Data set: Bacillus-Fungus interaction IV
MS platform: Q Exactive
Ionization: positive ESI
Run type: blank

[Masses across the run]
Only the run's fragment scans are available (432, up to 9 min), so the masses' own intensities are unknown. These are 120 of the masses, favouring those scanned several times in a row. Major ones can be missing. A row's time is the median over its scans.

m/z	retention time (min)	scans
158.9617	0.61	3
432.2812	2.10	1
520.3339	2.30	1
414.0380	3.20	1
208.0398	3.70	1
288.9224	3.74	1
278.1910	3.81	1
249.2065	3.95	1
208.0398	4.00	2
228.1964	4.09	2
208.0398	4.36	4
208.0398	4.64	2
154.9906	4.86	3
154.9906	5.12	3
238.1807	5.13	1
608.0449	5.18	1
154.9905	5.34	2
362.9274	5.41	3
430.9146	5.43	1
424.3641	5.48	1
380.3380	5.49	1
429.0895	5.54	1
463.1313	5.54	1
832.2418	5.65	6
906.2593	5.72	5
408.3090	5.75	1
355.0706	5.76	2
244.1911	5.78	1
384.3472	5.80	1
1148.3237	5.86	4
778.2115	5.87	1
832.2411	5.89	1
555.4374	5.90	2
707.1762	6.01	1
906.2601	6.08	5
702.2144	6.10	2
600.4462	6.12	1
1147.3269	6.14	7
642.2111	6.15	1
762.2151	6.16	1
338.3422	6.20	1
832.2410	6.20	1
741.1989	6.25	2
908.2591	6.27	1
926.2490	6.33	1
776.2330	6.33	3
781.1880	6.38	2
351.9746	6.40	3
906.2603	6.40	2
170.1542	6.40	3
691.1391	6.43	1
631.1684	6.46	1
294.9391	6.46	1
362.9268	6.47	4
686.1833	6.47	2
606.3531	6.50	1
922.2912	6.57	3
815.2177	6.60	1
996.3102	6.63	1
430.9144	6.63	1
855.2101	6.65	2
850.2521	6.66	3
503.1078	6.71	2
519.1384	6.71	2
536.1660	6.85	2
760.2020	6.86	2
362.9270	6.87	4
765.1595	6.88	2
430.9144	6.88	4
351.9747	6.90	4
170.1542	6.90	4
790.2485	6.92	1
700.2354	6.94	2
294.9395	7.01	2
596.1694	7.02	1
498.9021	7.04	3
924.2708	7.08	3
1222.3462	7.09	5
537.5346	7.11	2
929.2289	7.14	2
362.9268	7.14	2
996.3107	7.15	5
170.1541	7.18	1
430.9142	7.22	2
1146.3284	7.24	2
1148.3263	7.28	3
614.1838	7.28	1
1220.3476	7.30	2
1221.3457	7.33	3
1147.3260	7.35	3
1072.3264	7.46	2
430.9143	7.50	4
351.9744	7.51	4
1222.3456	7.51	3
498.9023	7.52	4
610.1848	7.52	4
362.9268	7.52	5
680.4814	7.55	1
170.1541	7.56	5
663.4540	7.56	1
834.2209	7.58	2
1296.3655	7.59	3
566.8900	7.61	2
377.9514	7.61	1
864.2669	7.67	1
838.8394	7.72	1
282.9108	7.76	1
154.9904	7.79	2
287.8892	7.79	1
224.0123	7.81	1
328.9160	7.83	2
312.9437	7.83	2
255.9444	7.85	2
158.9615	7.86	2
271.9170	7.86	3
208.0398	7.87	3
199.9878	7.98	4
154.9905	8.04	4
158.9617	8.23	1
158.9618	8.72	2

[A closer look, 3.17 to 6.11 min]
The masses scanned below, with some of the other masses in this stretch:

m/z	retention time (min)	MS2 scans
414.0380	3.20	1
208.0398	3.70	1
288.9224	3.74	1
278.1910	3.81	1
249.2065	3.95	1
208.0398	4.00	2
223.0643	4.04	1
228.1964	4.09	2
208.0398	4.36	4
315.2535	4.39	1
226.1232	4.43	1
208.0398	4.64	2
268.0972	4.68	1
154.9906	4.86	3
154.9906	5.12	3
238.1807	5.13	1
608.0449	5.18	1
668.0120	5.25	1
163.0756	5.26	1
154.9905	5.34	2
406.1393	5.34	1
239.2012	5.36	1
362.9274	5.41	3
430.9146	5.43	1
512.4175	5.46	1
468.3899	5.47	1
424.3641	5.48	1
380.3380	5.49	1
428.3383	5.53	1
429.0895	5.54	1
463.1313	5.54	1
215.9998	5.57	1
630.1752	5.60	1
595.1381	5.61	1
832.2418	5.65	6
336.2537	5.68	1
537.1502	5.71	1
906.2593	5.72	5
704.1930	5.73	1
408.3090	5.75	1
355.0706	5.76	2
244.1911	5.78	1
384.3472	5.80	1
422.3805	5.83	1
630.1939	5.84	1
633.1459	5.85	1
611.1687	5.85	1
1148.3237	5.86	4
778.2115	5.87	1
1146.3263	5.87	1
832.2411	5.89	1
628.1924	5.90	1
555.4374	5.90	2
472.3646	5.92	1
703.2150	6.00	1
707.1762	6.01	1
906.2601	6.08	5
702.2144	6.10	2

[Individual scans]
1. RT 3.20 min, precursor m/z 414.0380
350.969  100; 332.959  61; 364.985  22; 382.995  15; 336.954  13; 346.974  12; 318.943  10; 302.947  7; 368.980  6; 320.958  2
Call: Likely inorganic or metal-containing ion.

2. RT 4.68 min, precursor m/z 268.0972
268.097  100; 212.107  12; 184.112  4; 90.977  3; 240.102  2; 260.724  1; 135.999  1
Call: Ion formula C16H14NO3+; adduct and structure open.

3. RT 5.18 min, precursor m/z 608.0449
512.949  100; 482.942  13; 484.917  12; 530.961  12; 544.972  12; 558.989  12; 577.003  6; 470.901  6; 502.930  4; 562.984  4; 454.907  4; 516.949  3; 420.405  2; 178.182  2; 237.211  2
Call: Likely inorganic or metal-containing ion.

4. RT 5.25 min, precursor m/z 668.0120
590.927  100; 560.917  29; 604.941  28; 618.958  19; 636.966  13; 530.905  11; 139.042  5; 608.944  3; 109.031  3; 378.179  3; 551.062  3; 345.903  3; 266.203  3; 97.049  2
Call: Likely inorganic or metal-containing ion.

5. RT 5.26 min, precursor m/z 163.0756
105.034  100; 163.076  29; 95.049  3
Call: C10H11O2+; most likely C10H10O2 as [M+H]+. No structure assigned.
Chance of each structure for C10H10O2 [M+H]+: Allyl benzoate, C=CCOC(=O)c1ccccc1 (31%); Benzoylacetone, CC(=O)CC(=O)c1ccccc1 (20%); 1-(7-methoxycyclohepta-1,3,4,6-tetraen-1-yl)ethanone, COC1=CC=C=CC=C1C(C)=O (15%); not listed (34%)

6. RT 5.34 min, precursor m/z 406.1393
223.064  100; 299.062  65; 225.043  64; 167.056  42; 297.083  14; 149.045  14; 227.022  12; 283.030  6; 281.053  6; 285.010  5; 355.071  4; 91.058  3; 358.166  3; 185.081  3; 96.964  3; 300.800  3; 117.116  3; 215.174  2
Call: Likely siloxane background ion.

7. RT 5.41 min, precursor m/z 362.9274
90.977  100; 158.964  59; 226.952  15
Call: Likely salt cluster ion.

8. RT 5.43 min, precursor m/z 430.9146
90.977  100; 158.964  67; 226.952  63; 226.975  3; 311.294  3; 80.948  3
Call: Likely salt cluster ion.

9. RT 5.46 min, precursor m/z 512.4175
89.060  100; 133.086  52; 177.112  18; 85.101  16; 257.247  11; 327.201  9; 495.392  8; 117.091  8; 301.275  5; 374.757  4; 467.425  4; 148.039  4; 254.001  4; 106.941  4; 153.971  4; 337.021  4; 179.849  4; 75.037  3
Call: Tentatively Dodecylheptaglycol, CCCCCCCCCCCCOCCOCCOCCOCCOCCOCCOCCO or a related isomer (C26H54O8, [M+NH4]+). Class: Organooxygen compounds.

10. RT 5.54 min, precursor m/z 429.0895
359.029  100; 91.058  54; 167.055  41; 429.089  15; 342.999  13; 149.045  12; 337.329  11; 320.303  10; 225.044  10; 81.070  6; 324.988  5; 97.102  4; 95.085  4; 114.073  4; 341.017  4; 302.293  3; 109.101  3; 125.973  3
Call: Likely siloxane background ion.

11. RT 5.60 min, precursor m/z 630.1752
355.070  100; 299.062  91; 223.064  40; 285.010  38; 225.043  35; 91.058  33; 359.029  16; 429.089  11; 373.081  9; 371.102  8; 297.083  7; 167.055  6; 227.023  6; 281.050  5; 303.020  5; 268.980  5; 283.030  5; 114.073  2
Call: Likely siloxane background ion.

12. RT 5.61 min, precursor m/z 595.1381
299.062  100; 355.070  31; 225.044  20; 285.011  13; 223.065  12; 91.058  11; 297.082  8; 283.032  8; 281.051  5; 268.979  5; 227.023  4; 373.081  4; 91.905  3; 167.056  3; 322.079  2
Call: Likely siloxane background ion.

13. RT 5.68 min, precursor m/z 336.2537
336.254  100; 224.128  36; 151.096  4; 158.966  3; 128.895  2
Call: C20H34NO3+; most likely C20H33NO3 as [M+H]+. No structure assigned.

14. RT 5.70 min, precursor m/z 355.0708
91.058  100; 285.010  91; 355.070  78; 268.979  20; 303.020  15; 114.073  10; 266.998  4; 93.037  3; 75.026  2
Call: Likely siloxane background ion.

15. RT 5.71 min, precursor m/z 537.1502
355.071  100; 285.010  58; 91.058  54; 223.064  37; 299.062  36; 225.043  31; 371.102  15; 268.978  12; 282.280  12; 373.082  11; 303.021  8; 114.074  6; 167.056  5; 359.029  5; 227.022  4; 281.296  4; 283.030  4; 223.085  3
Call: Likely siloxane background ion.

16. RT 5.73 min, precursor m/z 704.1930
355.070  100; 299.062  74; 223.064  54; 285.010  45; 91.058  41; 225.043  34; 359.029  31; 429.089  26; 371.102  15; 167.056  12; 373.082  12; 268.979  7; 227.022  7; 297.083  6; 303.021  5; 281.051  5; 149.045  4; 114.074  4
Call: Likely siloxane background ion.

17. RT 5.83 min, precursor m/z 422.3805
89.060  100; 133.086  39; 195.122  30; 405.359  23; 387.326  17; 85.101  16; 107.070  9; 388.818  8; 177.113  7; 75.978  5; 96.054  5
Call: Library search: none. Formula: undetermined.

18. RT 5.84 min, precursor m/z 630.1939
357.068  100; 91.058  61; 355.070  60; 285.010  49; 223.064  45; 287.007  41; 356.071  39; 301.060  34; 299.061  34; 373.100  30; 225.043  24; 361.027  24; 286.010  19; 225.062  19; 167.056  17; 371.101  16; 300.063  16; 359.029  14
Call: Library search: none. Formula: undetermined.

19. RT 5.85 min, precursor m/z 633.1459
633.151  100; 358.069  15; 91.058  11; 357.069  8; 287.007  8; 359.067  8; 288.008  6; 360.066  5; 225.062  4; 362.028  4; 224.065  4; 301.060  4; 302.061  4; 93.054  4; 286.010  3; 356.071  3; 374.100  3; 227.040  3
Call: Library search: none. Formula: undetermined.

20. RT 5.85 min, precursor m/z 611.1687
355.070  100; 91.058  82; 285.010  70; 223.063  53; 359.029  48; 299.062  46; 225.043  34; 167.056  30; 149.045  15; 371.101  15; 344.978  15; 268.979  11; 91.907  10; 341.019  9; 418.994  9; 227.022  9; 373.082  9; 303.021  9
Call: Likely siloxane background ion.

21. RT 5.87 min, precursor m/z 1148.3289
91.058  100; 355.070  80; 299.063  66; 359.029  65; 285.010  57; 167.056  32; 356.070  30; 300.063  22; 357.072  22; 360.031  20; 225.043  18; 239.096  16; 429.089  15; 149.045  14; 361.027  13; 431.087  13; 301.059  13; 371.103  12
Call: Likely siloxane background ion.

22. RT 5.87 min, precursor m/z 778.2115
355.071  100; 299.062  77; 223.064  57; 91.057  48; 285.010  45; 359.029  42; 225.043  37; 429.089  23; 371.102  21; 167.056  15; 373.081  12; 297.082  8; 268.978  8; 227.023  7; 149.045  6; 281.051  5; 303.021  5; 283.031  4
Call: Likely siloxane background ion.

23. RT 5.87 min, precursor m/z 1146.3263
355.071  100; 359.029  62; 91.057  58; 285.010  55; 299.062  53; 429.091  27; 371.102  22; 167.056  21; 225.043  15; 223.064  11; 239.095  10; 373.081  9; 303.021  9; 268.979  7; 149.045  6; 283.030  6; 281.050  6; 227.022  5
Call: Likely siloxane background ion.

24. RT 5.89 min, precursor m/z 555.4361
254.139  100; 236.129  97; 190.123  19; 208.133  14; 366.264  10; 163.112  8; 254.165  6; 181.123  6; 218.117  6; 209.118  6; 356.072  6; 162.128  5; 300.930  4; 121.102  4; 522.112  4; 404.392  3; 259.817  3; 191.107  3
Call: Best ion formula, uncertain: C31H59N2O6+.

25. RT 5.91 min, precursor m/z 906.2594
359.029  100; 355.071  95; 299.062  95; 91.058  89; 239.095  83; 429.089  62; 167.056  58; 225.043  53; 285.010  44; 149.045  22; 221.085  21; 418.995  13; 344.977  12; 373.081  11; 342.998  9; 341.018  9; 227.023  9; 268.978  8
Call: Likely siloxane background ion.

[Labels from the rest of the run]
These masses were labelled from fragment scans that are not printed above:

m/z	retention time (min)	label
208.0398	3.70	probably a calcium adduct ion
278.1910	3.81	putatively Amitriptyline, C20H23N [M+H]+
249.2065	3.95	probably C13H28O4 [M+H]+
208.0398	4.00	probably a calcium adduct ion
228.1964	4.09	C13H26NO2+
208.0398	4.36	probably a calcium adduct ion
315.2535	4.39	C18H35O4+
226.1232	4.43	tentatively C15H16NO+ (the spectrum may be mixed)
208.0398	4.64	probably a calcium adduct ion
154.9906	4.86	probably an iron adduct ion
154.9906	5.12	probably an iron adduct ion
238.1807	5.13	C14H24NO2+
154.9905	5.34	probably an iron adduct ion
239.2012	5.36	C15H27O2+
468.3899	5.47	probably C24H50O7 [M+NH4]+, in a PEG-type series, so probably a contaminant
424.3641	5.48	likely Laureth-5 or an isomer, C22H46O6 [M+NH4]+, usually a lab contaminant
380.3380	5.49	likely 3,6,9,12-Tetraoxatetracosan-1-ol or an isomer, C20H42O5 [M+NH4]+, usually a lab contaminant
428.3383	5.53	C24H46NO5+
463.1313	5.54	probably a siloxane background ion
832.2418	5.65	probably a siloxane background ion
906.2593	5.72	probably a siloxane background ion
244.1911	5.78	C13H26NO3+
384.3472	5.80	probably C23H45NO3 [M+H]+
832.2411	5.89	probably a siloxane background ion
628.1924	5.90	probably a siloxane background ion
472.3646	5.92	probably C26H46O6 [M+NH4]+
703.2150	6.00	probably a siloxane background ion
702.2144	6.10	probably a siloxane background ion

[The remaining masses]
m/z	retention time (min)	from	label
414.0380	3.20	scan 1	probably an inorganic or metal-containing ion
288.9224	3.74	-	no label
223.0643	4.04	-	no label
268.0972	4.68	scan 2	C16H14NO3+
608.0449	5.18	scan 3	probably an inorganic or metal-containing ion
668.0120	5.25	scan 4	probably an inorganic or metal-containing ion
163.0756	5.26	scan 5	probably C10H10O2 [M+H]+
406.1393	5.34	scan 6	probably a siloxane background ion
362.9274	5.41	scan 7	probably a salt cluster ion
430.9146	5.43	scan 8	probably a salt cluster ion
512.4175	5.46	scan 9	tentatively Dodecylheptaglycol or an isomer, C26H54O8 [M+NH4]+, usually a lab contaminant
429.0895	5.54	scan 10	probably a siloxane background ion
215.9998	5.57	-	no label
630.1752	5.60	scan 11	probably a siloxane background ion
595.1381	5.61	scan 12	probably a siloxane background ion
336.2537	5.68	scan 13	probably C20H33NO3 [M+H]+
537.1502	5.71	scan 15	probably a siloxane background ion
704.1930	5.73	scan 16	probably a siloxane background ion
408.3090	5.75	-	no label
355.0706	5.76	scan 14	probably a siloxane background ion
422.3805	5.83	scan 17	no label
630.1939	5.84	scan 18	no label
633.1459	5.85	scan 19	no label
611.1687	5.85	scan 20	probably a siloxane background ion
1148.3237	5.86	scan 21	probably a siloxane background ion
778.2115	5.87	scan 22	probably a siloxane background ion
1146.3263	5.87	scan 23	probably a siloxane background ion
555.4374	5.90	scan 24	tentatively C31H59N2O6+
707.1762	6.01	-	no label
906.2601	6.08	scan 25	probably a siloxane background ion